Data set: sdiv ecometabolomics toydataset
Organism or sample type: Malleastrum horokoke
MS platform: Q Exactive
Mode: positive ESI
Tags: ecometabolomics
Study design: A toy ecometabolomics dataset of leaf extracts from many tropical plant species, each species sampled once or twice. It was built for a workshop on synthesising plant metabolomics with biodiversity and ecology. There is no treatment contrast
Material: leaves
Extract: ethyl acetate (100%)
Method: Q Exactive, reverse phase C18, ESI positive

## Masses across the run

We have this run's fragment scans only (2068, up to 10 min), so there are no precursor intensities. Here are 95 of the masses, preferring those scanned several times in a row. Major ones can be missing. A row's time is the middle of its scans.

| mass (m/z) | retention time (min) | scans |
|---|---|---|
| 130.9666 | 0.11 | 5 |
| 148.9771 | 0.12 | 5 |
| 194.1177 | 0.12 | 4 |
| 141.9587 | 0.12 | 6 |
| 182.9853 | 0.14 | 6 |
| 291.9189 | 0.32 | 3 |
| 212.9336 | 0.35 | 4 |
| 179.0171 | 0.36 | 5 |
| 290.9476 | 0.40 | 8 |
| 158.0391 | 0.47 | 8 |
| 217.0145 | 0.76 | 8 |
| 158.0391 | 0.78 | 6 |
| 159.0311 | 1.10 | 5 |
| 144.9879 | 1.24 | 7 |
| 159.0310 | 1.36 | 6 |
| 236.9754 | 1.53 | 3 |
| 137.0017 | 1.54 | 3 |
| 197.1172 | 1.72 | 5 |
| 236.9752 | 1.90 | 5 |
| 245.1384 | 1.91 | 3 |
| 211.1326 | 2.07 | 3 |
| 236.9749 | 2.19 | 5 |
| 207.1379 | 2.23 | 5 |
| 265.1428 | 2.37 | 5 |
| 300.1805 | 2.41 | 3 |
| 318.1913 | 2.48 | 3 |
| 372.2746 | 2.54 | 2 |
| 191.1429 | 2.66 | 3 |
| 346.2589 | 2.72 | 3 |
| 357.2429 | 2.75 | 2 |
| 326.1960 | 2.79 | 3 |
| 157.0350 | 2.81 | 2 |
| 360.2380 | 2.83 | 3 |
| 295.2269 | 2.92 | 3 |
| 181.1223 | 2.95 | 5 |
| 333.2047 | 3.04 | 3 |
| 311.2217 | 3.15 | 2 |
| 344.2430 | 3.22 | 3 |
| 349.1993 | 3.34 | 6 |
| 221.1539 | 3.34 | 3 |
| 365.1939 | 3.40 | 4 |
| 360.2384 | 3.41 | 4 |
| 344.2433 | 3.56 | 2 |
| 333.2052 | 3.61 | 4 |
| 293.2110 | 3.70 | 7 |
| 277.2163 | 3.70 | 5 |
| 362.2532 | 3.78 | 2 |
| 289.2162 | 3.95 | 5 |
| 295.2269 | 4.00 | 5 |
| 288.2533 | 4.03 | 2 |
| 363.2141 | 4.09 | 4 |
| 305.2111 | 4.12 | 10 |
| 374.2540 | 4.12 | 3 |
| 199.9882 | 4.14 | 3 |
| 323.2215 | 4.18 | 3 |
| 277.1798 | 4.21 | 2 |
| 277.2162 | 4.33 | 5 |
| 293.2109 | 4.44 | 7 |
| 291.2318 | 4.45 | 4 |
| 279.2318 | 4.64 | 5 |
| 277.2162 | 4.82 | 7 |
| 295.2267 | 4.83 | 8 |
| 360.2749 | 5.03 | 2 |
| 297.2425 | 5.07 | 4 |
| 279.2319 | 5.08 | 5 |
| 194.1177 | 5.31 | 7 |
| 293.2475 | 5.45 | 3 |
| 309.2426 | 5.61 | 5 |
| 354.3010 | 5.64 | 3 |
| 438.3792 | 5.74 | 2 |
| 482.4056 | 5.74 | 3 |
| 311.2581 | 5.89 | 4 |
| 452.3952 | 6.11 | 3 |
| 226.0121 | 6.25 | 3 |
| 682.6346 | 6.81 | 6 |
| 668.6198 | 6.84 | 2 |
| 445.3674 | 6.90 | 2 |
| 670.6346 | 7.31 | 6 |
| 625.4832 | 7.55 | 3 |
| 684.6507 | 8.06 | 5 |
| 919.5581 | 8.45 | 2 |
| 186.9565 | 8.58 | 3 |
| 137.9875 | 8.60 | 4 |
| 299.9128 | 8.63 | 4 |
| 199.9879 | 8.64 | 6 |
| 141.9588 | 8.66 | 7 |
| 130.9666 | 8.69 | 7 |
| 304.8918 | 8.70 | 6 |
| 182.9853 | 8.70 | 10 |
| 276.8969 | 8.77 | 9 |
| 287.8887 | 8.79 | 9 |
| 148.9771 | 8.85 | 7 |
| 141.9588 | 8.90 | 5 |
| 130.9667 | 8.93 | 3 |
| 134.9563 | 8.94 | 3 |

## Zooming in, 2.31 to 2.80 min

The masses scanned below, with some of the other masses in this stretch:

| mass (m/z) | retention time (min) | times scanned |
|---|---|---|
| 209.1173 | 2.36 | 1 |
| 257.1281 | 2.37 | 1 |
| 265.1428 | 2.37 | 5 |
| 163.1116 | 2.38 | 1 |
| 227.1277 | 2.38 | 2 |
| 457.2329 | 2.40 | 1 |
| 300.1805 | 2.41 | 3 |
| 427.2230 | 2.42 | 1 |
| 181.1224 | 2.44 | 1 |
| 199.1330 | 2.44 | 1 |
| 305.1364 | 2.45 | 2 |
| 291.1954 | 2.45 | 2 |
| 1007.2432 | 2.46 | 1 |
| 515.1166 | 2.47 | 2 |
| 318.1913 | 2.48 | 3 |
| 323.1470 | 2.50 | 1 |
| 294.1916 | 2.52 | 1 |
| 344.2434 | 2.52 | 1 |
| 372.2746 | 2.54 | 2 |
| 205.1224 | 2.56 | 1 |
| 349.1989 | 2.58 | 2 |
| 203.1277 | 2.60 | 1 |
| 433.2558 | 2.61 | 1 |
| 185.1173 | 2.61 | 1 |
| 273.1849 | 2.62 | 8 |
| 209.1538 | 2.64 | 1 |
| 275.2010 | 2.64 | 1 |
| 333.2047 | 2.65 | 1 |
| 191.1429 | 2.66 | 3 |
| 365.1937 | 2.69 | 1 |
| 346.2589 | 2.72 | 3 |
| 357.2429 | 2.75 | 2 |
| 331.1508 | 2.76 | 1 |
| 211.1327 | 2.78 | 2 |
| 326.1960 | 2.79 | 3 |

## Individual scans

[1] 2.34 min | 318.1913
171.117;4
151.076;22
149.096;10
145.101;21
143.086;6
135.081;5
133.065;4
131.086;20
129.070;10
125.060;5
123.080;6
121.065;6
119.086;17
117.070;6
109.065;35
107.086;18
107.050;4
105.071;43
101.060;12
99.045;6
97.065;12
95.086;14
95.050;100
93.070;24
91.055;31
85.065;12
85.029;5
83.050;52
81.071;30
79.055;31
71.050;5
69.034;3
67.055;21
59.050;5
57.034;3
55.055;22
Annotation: Composition C15H28NO6+; not identified further. This ion alone may not settle the call. Estimated probability 0.98.
Peak assignments: 171.117 C13H15+ | 151.076 C9H11O2+ | 149.096 C10H13O+ | 145.101 C11H13+ | 143.086 C11H11+ | 135.081 C9H11O+ | 131.086 C10H11+ | 129.070 C10H9+ | 125.060 C7H9O2+ | 123.080 C8H11O+ | 121.065 C8H9O+ | 119.086 C9H11+ | 117.070 C9H9+ | 109.065 C7H9O+ | 107.086 C8H11+ | 107.050 C7H7O+ | 105.071 C8H9+ | 101.060 C5H9O2+ | 99.045 C5H7O2+ | 97.065 C6H9O+ | 95.086 C7H11+ | 95.050 C6H7O+ | 93.070 C7H9+ | 91.055 C7H7+ | 85.065 C5H9O+ | 85.029 C4H5O2+ | 83.050 C5H7O+ | 81.071 C6H9+ | 79.055 C6H7+ | 71.050 C4H7O+ | 67.055 C5H7+ | 59.050 C3H7O+ | 55.055 C4H7+

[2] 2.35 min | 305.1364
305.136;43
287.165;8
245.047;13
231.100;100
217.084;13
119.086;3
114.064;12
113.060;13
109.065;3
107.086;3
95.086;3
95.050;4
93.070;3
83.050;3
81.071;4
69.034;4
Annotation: C15H22NaO5+; most likely C15H22O5 as [M+Na]+. No structure assigned. Estimated probability 1.00.
Structure candidates for C15H22O5 [M+Na]+, most likely first: 20% artemisinin, CC1CCC2C(C)C(=O)OC3OC4(C)CCC1C32OO4 | 6% CC(C=CC1(O)C2(C)COC1(C)CC(O)C2)=CC(=O)O | 4% CC1C(O)CCC2=CC(=O)C3(C(C)(O)CO)OC3C21C | 70% something else
Peak assignments: 305.136 C15H22NaO5+ precursor | 231.100 C12H16NaO3+ (loss of C3H6O2) | 217.084 C11H14NaO3+ (loss of C4H8O2) | 113.060 C6H9O2+ | 69.034 C4H5O+

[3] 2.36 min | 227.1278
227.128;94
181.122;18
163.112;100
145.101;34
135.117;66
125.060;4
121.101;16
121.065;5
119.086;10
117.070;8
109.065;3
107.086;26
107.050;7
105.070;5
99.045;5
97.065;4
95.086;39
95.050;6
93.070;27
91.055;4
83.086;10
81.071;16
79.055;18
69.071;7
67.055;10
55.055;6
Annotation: C12H19O4+; most likely C12H18O4 as [M+H]+. No structure assigned. Estimated probability 0.92.
Peak assignments: 227.128 C12H19O4+ precursor | 181.122 C11H17O2+ (loss of CH2O2) | 163.112 C11H15O+ (loss of CH2O2 + H2O) | 145.101 C11H13+ | 135.117 C10H15+ (loss of C2H4O4) | 125.060 C7H9O2+ | 121.101 C9H13+ | 121.065 C8H9O+ | 119.086 C9H11+ | 117.070 C9H9+ | 107.086 C8H11+ | 107.050 C7H7O+ | 105.070 C8H9+ | 99.045 C5H7O2+ | 95.086 C7H11+ | 95.050 C6H7O+ | 93.070 C7H9+ | 91.055 C7H7+ | 83.086 C6H11+ | 81.071 C6H9+ | 79.055 C6H7+ | 69.071 C5H9+ | 67.055 C5H7+ | 55.055 C4H7+

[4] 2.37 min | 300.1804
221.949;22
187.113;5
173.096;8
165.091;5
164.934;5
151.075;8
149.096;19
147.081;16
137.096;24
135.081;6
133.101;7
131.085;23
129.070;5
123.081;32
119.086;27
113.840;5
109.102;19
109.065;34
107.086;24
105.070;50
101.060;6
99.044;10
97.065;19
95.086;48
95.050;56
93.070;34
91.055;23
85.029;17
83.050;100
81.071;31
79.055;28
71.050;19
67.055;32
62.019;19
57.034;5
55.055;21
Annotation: Comes out with scan 2, and the two masses fit one molecule, C15H22O5, as [M+Na]+ there and [M+NH4]+ here. That would make the ion C15H26NO5+.
Peak assignments: 187.113 C13H15O+ | 173.096 C12H13O+ | 165.091 C10H13O2+ | 151.075 C9H11O2+ | 149.096 C10H13O+ | 147.081 C10H11O+ | 137.096 C9H13O+ | 135.081 C9H11O+ | 133.101 C10H13+ | 131.085 C10H11+ | 129.070 C10H9+ | 123.081 C8H11O+ | 119.086 C9H11+ | 109.102 C8H13+ | 109.065 C7H9O+ | 107.086 C8H11+ | 105.070 C8H9+ | 101.060 C5H9O2+ | 99.044 C5H7O2+ | 97.065 C6H9O+ | 95.086 C7H11+ | 95.050 C6H7O+ | 93.070 C7H9+ | 91.055 C7H7+ | 85.029 C4H5O2+ | 83.050 C5H7O+ | 81.071 C6H9+ | 79.055 C6H7+ | 71.050 C4H7O+ | 67.055 C5H7+ | 57.034 C3H5O+ | 55.055 C4H7+

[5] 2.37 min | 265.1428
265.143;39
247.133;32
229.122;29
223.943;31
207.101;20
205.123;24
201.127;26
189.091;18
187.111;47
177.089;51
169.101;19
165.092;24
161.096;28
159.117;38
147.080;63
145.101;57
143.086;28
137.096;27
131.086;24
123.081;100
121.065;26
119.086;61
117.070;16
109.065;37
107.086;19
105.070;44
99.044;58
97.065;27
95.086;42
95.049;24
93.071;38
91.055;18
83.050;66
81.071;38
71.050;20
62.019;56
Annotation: Composition C15H21O4+; not identified further. Estimated probability 1.00.
Peak assignments: 265.143 C15H21O4+ precursor | 247.133 C15H19O3+ (loss of H2O) | 207.101 C12H15O3+ (loss of C3H6O) | 205.123 C13H17O2+ (loss of C2H4O2) | 201.127 C14H17O+ (loss of CH2O2 + H2O) | 189.091 C12H13O2+ (loss of C3H8O2) | 169.101 C13H13+ | 165.092 C10H13O2+ | 161.096 C11H13O+ | 159.117 C12H15+ | 147.080 C10H11O+ | 145.101 C11H13+ | 143.086 C11H11+ | 137.096 C9H13O+ | 131.086 C10H11+ | 123.081 C8H11O+ | 121.065 C8H9O+ | 119.086 C9H11+ | 117.070 C9H9+ | 109.065 C7H9O+ | 107.086 C8H11+ | 105.070 C8H9+ | 99.044 C5H7O2+ | 97.065 C6H9O+ | 95.086 C7H11+ | 95.049 C6H7O+ | 93.071 C7H9+ | 91.055 C7H7+ | 83.050 C5H7O+ | 81.071 C6H9+ | 71.050 C4H7O+

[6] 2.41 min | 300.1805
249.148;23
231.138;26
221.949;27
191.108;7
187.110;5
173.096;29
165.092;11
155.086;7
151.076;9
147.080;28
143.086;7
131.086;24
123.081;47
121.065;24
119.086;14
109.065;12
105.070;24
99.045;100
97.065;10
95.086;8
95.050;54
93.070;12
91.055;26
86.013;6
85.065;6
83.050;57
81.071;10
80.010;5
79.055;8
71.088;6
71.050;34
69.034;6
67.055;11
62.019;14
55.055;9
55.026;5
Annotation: Comes out with scan 2, and the two masses fit one molecule, C15H22O5, as [M+Na]+ there and [M+NH4]+ here. That would make the ion C15H26NO5+.
Peak assignments: 191.108 C12H15O2+ | 173.096 C12H13O+ | 165.092 C10H13O2+ | 155.086 C12H11+ | 151.076 C9H11O2+ | 147.080 C10H11O+ | 143.086 C11H11+ | 131.086 C10H11+ | 123.081 C8H11O+ | 121.065 C8H9O+ | 119.086 C9H11+ | 109.065 C7H9O+ | 105.070 C8H9+ | 99.045 C5H7O2+ | 97.065 C6H9O+ | 95.086 C7H11+ | 95.050 C6H7O+ | 93.070 C7H9+ | 91.055 C7H7+ | 85.065 C5H9O+ | 83.050 C5H7O+ | 81.071 C6H9+ | 79.055 C6H7+ | 71.050 C4H7O+ | 69.034 C4H5O+ | 67.055 C5H7+ | 55.055 C4H7+

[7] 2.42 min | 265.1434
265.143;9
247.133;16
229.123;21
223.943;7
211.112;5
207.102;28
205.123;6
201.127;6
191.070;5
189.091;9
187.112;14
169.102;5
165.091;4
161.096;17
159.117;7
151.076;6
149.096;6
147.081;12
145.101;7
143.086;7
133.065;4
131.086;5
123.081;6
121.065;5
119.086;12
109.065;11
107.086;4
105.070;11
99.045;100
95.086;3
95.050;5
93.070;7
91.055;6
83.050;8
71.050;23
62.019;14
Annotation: Composition C15H21O4+; not identified further. Estimated probability 1.00.
Peak assignments: 265.143 C15H21O4+ precursor | 247.133 C15H19O3+ (loss of H2O) | 229.123 C15H17O2+ (loss of 2 H2O) | 211.112 C15H15O+ (loss of 3 H2O) | 207.102 C12H15O3+ (loss of C3H6O) | 205.123 C13H17O2+ (loss of C2H4O2) | 201.127 C14H17O+ (loss of CH2O2 + H2O) | 191.070 C11H11O3+ (loss of C4H10O) | 189.091 C12H13O2+ (loss of C3H8O2) | 187.112 C13H15O+ (loss of C2H6O3) | 169.102 C13H13+ | 161.096 C11H13O+ | 159.117 C12H15+ | 151.076 C9H11O2+ | 149.096 C10H13O+ | 147.081 C10H11O+ | 145.101 C11H13+ | 143.086 C11H11+ | 133.065 C9H9O+ | 131.086 C10H11+ | 123.081 C8H11O+ | 121.065 C8H9O+ | 119.086 C9H11+ | 109.065 C7H9O+ | 107.086 C8H11+ | 105.070 C8H9+ | 99.045 C5H7O2+ | 95.050 C6H7O+ | 93.070 C7H9+ | 91.055 C7H7+ | 83.050 C5H7O+ | 71.050 C4H7O+

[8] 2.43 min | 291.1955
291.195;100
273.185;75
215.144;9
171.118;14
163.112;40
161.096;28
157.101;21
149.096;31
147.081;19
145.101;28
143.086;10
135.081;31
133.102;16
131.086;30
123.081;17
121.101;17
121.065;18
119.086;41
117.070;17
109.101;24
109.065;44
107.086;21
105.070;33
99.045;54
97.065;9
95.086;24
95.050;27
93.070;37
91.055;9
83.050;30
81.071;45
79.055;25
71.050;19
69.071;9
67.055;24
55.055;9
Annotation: Composition C18H27O3+; not identified further. Estimated probability 1.00.
Peak assignments: 291.195 C18H27O3+ precursor | 273.185 C18H25O2+ (loss of H2O) | 215.144 C15H19O+ (loss of C3H8O2) | 171.118 C13H15+ | 163.112 C11H15O+ | 161.096 C11H13O+ | 157.101 C12H13+ | 149.096 C10H13O+ | 147.081 C10H11O+ | 145.101 C11H13+ | 143.086 C11H11+ | 135.081 C9H11O+ | 133.102 C10H13+ | 131.086 C10H11+ | 123.081 C8H11O+ | 121.101 C9H13+ | 121.065 C8H9O+ | 119.086 C9H11+ | 117.070 C9H9+ | 109.101 C8H13+ | 109.065 C7H9O+ | 107.086 C8H11+ | 105.070 C8H9+ | 99.045 C5H7O2+ | 97.065 C6H9O+ | 95.086 C7H11+ | 95.050 C6H7O+ | 93.070 C7H9+ | 91.055 C7H7+ | 83.050 C5H7O+ | 81.071 C6H9+ | 79.055 C6H7+ | 71.050 C4H7O+ | 69.071 C5H9+ | 67.055 C5H7+ | 55.055 C4H7+

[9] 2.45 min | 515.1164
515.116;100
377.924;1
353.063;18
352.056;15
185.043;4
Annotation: Tentatively Flavoyadorinin A, COc1cc(O)c2c(=O)c(OC3OC(CO)C(O)C(O)C3O)c(-c3ccc(O)c(OC)c3)oc2c1 or a related isomer (C23H24O12, [M+Na]+). Estimated probability 0.51.
Peak assignments: 515.116 C23H24NaO12+ precursor | 353.063 C17H14NaO7+ | 352.056 C17H13NaO7+• | 185.043 C6H10NaO5+

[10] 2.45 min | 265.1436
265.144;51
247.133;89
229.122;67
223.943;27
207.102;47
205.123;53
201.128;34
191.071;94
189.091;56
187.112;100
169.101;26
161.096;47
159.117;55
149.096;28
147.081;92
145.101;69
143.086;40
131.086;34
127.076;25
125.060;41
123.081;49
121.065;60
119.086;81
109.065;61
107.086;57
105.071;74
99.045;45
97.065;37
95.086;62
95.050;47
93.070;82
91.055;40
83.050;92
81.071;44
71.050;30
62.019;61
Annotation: Composition C15H21O4+; not identified further. Estimated probability 1.00.
Peak assignments: 265.144 C15H21O4+ precursor | 247.133 C15H19O3+ (loss of H2O) | 229.122 C15H17O2+ (loss of 2 H2O) | 207.102 C12H15O3+ (loss of C3H6O) | 205.123 C13H17O2+ (loss of C2H4O2) | 201.128 C14H17O+ (loss of CH2O2 + H2O) | 191.071 C11H11O3+ (loss of C4H10O) | 189.091 C12H13O2+ (loss of C3H8O2) | 187.112 C13H15O+ (loss of C2H6O3) | 169.101 C13H13+ | 161.096 C11H13O+ | 159.117 C12H15+ | 149.096 C10H13O+ | 147.081 C10H11O+ | 145.101 C11H13+ | 143.086 C11H11+ | 131.086 C10H11+ | 127.076 C7H11O2+ | 125.060 C7H9O2+ | 123.081 C8H11O+ | 121.065 C8H9O+ | 119.086 C9H11+ | 109.065 C7H9O+ | 107.086 C8H11+ | 105.071 C8H9+ | 99.045 C5H7O2+ | 97.065 C6H9O+ | 95.086 C7H11+ | 95.050 C6H7O+ | 93.070 C7H9+ | 91.055 C7H7+ | 83.050 C5H7O+ | 81.071 C6H9+ | 71.050 C4H7O+

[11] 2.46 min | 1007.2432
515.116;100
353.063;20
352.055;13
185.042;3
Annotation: Appears at about the same time as scan 9, and together they fit one molecule, C23H24O12, as [M+Na]+ there and [2M+Na]+ here. That would make the ion C46H48NaO24+.
Peak assignments: 353.063 C17H14NaO7+ | 352.055 C17H13NaO7+•

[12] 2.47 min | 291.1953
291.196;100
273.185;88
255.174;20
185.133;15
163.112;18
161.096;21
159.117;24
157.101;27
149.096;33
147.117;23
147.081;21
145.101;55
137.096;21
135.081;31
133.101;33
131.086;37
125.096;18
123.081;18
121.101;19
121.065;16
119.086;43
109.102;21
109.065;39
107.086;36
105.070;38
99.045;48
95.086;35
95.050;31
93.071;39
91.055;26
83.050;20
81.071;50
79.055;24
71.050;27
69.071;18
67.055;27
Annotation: Composition C18H27O3+; not identified further. Estimated probability 1.00.
Peak assignments: 291.196 C18H27O3+ precursor | 273.185 C18H25O2+ (loss of H2O) | 255.174 C18H23O+ (loss of 2 H2O) | 185.133 C14H17+ | 163.112 C11H15O+ | 161.096 C11H13O+ | 159.117 C12H15+ | 157.101 C12H13+ | 149.096 C10H13O+ | 147.117 C11H15+ | 147.081 C10H11O+ | 145.101 C11H13+ | 137.096 C9H13O+ | 135.081 C9H11O+ | 133.101 C10H13+ | 131.086 C10H11+ | 125.096 C8H13O+ | 123.081 C8H11O+ | 121.101 C9H13+ | 121.065 C8H9O+ | 119.086 C9H11+ | 109.102 C8H13+ | 109.065 C7H9O+ | 107.086 C8H11+ | 105.070 C8H9+ | 99.045 C5H7O2+ | 95.086 C7H11+ | 95.050 C6H7O+ | 93.071 C7H9+ | 91.055 C7H7+ | 83.050 C5H7O+ | 81.071 C6H9+ | 79.055 C6H7+ | 71.050 C4H7O+ | 69.071 C5H9+ | 67.055 C5H7+

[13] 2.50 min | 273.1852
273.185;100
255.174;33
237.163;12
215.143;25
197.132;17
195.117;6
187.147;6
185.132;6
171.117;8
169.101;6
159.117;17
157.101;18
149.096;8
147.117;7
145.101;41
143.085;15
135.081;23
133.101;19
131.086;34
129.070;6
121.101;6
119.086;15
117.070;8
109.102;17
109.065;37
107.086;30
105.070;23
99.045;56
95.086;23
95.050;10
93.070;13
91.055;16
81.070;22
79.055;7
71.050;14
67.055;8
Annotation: Composition C18H25O2+; not identified further. Estimated probability 1.00.
Peak assignments: 273.185 C18H25O2+ precursor | 255.174 C18H23O+ (loss of H2O) | 215.143 C15H19O+ (loss of C3H6O) | 197.132 C15H17+ (loss of C3H8O2) | 195.117 C15H15+ | 185.132 C14H17+ (loss of C4H8O2) | 171.117 C13H15+ | 169.101 C13H13+ | 159.117 C12H15+ | 157.101 C12H13+ | 149.096 C10H13O+ | 147.117 C11H15+ | 145.101 C11H13+ | 143.085 C11H11+ | 135.081 C9H11O+ | 133.101 C10H13+ | 131.086 C10H11+ | 129.070 C10H9+ | 121.101 C9H13+ | 119.086 C9H11+ | 117.070 C9H9+ | 109.102 C8H13+ | 109.065 C7H9O+ | 107.086 C8H11+ | 105.070 C8H9+ | 99.045 C5H7O2+ | 95.086 C7H11+ | 95.050 C6H7O+ | 93.070 C7H9+ | 91.055 C7H7+ | 81.070 C6H9+ | 79.055 C6H7+ | 71.050 C4H7O+ | 67.055 C5H7+

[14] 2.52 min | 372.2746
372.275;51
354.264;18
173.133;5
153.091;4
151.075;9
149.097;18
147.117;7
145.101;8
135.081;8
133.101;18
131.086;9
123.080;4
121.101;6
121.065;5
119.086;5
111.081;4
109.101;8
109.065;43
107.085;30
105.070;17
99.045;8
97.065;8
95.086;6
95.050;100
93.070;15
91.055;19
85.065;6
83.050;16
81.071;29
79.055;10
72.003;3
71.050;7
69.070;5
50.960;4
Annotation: Composition C20H38NO5+; not identified further. Estimated probability 1.00.
Peak assignments: 372.275 C20H38NO5+ precursor | 354.264 C20H36NO4+ (loss of H2O) | 173.133 C13H17+ | 153.091 C9H13O2+ | 151.075 C9H11O2+ | 149.097 C10H13O+ | 147.117 C11H15+ | 145.101 C11H13+ | 135.081 C9H11O+ | 133.101 C10H13+ | 131.086 C10H11+ | 121.101 C9H13+ | 121.065 C8H9O+ | 119.086 C9H11+ | 111.081 C7H11O+ | 109.101 C8H13+ | 109.065 C7H9O+ | 107.085 C8H11+ | 105.070 C8H9+ | 99.045 C5H7O2+ | 97.065 C6H9O+ | 95.086 C7H11+ | 95.050 C6H7O+ | 93.070 C7H9+ | 91.055 C7H7+ | 85.065 C5H9O+ | 83.050 C5H7O+ | 81.071 C6H9+ | 79.055 C6H7+ | 71.050 C4H7O+ | 69.070 C5H9+

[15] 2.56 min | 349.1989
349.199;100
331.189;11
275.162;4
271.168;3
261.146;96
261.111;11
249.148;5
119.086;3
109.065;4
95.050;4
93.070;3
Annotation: C18H30NaO5+; most likely C18H30O5 as [M+Na]+. No structure assigned. Estimated probability 0.94.
Peak assignments: 349.199 C18H30NaO5+ precursor | 331.189 C18H28NaO4+ (loss of H2O) | 261.146 C14H22NaO3+ (loss of C4H8O2) | 261.111 C13H18NaO4+ (loss of C5H12O) | 109.065 C7H9O+ | 95.050 C6H7O+

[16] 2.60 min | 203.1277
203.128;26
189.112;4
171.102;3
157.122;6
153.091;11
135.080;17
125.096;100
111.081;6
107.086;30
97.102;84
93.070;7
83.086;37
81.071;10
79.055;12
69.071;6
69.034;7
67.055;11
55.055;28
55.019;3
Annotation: [M+H]+ of C10H18O4; best candidate, uncertain: COC(=O)CCCCCCCC(=O)O. Estimated probability 0.66.
Structure candidates for C10H18O4 [M+H]+, most likely first: 66% COC(=O)CCCCCCCC(=O)O | 9% Sebacic acid, O=C(O)CCCCCCCCC(=O)O | 25% something else
Peak assignments: 203.128 C10H19O4+ precursor | 157.122 C9H17O2+ (loss of CH2O2) | 153.091 C9H13O2+ | 135.080 C9H11O+ | 125.096 C8H13O+ (loss of C2H6O3) | 111.081 C7H11O+ (loss of C3H8O3) | 107.086 C8H11+ | 97.102 C7H13+ | 93.070 C7H9+ | 83.086 C6H11+ | 81.071 C6H9+ | 79.055 C6H7+ | 69.071 C5H9+ | 69.034 C4H5O+ | 67.055 C5H7+ | 55.055 C4H7+

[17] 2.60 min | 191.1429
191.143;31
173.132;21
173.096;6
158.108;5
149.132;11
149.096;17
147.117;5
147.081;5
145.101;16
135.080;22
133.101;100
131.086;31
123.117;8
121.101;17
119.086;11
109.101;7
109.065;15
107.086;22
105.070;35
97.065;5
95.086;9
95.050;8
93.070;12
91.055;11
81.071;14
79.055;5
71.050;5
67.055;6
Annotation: Composition C13H19O+; not identified further. Estimated probability 1.00.
Peak assignments: 191.143 C13H19O+ precursor | 173.132 C13H17+ (loss of H2O) | 149.132 C11H17+ (loss of C2H2O) | 149.096 C10H13O+ (loss of C3H6) | 147.117 C11H15+ (loss of C2H4O) | 147.081 C10H11O+ (loss of C3H8) | 145.101 C11H13+ (loss of C2H6O) | 135.080 C9H11O+ (loss of C4H8) | 133.101 C10H13+ (loss of C3H6O) | 131.086 C10H11+ (loss of C3H8O) | 123.117 C9H15+ (loss of C4H4O) | 121.101 C9H13+ (loss of C4H6O) | 119.086 C9H11+ (loss of C4H8O) | 109.101 C8H13+ (loss of C5H6O) | 109.065 C7H9O+ (loss of C6H10) | 107.086 C8H11+ (loss of C5H8O) | 105.070 C8H9+ (loss of C5H10O) | 97.065 C6H9O+ (loss of C7H10) | 95.086 C7H11+ (loss of C6H8O) | 95.050 C6H7O+ (loss of C7H12) | 93.070 C7H9+ (loss of C6H10O) | 91.055 C7H7+ | 81.071 C6H9+ | 79.055 C6H7+ | 71.050 C4H7O+ | 67.055 C5H7+

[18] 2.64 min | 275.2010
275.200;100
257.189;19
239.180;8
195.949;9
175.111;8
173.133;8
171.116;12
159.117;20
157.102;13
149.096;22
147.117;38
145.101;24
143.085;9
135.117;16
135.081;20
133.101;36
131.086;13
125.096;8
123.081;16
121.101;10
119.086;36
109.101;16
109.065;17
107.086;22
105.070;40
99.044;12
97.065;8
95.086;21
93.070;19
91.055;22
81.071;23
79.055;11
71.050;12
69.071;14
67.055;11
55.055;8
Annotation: Composition C18H27O2+; not identified further. Estimated probability 1.00. Class: Fatty Acyls.
Peak assignments: 275.200 C18H27O2+ precursor | 239.180 C18H23+ (loss of 2 H2O) | 175.111 C12H15O+ | 173.133 C13H17+ | 159.117 C12H15+ | 157.102 C12H13+ | 149.096 C10H13O+ | 147.117 C11H15+ | 145.101 C11H13+ | 143.085 C11H11+ | 135.117 C10H15+ | 135.081 C9H11O+ | 133.101 C10H13+ | 131.086 C10H11+ | 125.096 C8H13O+ | 123.081 C8H11O+ | 121.101 C9H13+ | 119.086 C9H11+ | 109.101 C8H13+ | 109.065 C7H9O+ | 107.086 C8H11+ | 105.070 C8H9+ | 99.044 C5H7O2+ | 97.065 C6H9O+ | 95.086 C7H11+ | 93.070 C7H9+ | 91.055 C7H7+ | 81.071 C6H9+ | 79.055 C6H7+ | 71.050 C4H7O+ | 69.071 C5H9+ | 67.055 C5H7+ | 55.055 C4H7+

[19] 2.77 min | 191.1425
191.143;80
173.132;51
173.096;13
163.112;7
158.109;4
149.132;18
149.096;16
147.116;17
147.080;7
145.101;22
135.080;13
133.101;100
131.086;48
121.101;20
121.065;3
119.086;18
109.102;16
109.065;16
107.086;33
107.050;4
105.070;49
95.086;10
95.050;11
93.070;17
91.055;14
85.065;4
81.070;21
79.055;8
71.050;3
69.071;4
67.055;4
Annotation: Composition C13H19O+; not identified further. Estimated probability 1.00.
Peak assignments: 191.143 C13H19O+ precursor | 173.132 C13H17+ (loss of H2O) | 163.112 C11H15O+ (loss of C2H4) | 149.132 C11H17+ (loss of C2H2O) | 149.096 C10H13O+ (loss of C3H6) | 147.116 C11H15+ (loss of C2H4O) | 147.080 C10H11O+ (loss of C3H8) | 145.101 C11H13+ (loss of C2H6O) | 135.080 C9H11O+ (loss of C4H8) | 133.101 C10H13+ (loss of C3H6O) | 131.086 C10H11+ (loss of C3H8O) | 121.101 C9H13+ (loss of C4H6O) | 119.086 C9H11+ (loss of C4H8O) | 109.102 C8H13+ (loss of C5H6O) | 109.065 C7H9O+ (loss of C6H10) | 107.086 C8H11+ (loss of C5H8O) | 107.050 C7H7O+ (loss of C6H12) | 105.070 C8H9+ (loss of C5H10O) | 95.086 C7H11+ (loss of C6H8O) | 95.050 C6H7O+ (loss of C7H12) | 93.070 C7H9+ (loss of C6H10O) | 91.055 C7H7+ | 85.065 C5H9O+ | 81.070 C6H9+ | 79.055 C6H7+ | 67.055 C5H7+

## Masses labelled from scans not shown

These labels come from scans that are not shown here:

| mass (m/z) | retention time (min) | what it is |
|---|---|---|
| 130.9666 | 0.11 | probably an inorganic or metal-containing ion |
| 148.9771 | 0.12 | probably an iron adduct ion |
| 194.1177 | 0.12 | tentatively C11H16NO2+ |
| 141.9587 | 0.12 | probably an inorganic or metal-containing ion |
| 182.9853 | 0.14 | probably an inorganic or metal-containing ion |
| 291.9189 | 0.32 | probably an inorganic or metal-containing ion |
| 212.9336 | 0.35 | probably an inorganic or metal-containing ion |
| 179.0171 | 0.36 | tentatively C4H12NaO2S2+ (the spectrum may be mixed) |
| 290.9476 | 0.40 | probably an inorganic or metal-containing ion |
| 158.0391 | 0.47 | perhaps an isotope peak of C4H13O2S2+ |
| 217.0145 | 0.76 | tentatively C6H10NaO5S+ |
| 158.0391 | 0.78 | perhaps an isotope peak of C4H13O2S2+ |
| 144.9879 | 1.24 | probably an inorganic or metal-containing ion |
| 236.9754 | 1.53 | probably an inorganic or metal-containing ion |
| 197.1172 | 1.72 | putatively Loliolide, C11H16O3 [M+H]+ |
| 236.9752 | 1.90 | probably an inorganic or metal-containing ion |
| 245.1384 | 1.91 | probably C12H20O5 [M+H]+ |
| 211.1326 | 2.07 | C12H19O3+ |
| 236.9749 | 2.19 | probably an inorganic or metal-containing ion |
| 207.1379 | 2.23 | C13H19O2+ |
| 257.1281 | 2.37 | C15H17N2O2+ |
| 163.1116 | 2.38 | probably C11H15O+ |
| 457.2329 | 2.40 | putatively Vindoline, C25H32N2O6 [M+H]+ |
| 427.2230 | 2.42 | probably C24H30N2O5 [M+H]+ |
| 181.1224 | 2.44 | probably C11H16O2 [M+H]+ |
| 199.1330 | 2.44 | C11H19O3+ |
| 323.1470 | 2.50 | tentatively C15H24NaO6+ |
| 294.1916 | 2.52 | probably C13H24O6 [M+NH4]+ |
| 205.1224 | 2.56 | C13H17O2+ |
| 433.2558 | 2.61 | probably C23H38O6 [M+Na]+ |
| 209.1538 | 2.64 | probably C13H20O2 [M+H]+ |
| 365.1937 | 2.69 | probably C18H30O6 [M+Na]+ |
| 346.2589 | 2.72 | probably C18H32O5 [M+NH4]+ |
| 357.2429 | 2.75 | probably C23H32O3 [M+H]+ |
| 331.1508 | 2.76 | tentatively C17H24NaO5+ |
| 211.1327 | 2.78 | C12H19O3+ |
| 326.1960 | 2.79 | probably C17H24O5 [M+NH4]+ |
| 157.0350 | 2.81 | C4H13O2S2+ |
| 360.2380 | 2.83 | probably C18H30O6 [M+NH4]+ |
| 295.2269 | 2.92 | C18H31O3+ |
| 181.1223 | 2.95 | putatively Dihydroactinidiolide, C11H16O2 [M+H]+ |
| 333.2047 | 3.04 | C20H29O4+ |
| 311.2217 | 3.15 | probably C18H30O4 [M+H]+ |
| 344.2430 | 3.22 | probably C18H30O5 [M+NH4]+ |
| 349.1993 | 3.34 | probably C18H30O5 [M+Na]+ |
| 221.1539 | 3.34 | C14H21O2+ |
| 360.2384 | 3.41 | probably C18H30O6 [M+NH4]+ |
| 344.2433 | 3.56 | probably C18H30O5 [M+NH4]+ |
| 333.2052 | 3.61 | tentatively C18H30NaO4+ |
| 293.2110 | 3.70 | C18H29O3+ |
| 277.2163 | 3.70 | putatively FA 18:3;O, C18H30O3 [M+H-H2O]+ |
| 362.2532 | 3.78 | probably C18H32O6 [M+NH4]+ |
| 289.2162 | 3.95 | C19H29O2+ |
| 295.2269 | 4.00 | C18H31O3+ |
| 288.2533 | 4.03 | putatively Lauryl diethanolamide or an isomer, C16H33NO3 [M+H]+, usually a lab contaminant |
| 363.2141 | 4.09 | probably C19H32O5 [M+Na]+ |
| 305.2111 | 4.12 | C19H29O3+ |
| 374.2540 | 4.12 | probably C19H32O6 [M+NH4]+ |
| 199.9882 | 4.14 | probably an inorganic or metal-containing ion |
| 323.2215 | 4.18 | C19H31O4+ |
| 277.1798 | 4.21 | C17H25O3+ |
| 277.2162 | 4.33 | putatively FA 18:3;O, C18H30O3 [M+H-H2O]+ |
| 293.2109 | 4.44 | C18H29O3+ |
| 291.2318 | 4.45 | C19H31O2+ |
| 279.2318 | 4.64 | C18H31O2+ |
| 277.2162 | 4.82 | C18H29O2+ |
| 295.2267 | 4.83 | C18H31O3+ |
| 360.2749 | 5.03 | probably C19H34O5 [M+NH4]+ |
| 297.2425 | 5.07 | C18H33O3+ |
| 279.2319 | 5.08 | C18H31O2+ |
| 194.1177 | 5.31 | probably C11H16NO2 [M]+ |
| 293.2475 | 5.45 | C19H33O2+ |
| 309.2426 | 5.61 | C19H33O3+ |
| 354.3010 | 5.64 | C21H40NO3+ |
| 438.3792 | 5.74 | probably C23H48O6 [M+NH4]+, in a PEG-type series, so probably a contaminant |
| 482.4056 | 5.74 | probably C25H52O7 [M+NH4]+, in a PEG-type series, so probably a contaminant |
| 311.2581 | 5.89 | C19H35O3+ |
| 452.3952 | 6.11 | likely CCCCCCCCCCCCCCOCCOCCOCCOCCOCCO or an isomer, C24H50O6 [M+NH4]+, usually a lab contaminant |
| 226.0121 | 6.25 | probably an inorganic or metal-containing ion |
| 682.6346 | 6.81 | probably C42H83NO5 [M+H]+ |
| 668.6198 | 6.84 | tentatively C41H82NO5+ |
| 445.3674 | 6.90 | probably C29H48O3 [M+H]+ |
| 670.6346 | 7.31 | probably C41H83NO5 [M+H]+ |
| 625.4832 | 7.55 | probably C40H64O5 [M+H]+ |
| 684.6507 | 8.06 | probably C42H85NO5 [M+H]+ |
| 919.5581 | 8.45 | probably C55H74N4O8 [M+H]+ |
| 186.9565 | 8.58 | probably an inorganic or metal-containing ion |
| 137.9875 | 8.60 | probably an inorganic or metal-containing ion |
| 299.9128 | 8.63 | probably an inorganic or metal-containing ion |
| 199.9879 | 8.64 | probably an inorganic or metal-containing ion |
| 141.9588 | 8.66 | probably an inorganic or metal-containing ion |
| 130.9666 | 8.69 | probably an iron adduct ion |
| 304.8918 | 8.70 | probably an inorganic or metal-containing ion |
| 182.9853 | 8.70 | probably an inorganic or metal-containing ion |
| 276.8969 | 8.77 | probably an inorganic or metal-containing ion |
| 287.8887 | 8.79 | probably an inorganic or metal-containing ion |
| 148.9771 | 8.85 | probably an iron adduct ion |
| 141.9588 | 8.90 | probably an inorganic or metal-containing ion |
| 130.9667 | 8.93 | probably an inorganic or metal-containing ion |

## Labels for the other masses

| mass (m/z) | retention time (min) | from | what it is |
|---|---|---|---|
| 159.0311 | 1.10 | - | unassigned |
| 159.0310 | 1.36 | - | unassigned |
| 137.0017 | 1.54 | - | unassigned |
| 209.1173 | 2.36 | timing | probably [M+H-H2O]+ of the molecule that gives 227.1277 (C12H18O4) |
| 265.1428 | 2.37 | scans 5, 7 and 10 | C15H21O4+ |
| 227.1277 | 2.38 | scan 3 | probably C12H18O4 [M+H]+ |
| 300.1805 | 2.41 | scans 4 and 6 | probably C15H22O5 [M+NH4]+ |
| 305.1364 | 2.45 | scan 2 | probably C15H22O5 [M+Na]+ |
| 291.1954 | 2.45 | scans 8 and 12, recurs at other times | C18H27O3+ (perhaps background, or a peak's tail) |
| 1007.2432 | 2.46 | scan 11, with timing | probably [2M+Na]+ of the molecule that gives 515.1166 (tentatively Flavoyadorinin A or an isomer) |
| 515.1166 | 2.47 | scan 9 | tentatively Flavoyadorinin A or an isomer, C23H24O12 [M+Na]+ |
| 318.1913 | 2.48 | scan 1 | probably C15H28NO6+ |
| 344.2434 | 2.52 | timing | probably [M+NH4]+ of the molecule that gives 349.1989 (C18H30O5) |
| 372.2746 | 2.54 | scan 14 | C20H38NO5+ |
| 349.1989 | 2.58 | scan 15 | probably C18H30O5 [M+Na]+ |
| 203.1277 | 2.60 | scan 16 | tentatively COC(=O)CCCCCCCC(=O)O, C10H18O4 [M+H]+ |
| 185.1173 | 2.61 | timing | probably [M+H-H2O]+ of the molecule that gives 203.1277 (tentatively COC(=O)CCCCCCCC(=O)O) |
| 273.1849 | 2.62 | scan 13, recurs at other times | C18H25O2+ (perhaps background, or a peak's tail) |
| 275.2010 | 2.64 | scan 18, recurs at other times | C18H27O2+ (perhaps background, or a peak's tail) |
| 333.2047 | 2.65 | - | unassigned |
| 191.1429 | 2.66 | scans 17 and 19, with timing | probably [M+H-H2O]+ of the molecule that gives 209.1538 (C13H20O2) |
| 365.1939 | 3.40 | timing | probably [M+Na]+ of the molecule that gives 360.2384 (C18H30O6) |
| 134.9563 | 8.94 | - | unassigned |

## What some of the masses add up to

- At 2.38 min, 2 masses probably come from one molecule, C12H18O4: 227.1277 [M+H]+ and 209.1173 [M+H-H2O]+.
- At 2.47 min, 2 masses probably come from one molecule, tentatively Flavoyadorinin A or an isomer (C23H24O12): 515.1166 [M+Na]+ and 1007.2432 [2M+Na]+.
- At 2.58 min, 2 masses probably come from one molecule, C18H30O5: 349.1989 [M+Na]+ and 344.2434 [M+NH4]+.
- At 2.60 min, 2 masses probably come from one molecule, tentatively COC(=O)CCCCCCCC(=O)O (C10H18O4): 203.1277 [M+H]+ and 185.1173 [M+H-H2O]+.
- At 2.64 min, 2 masses probably come from one molecule, C13H20O2: 209.1538 [M+H]+ and 191.1429 [M+H-H2O]+.
- At 3.41 min, 2 masses probably come from one molecule, C18H30O6: 360.2384 [M+NH4]+ and 365.1939 [M+Na]+.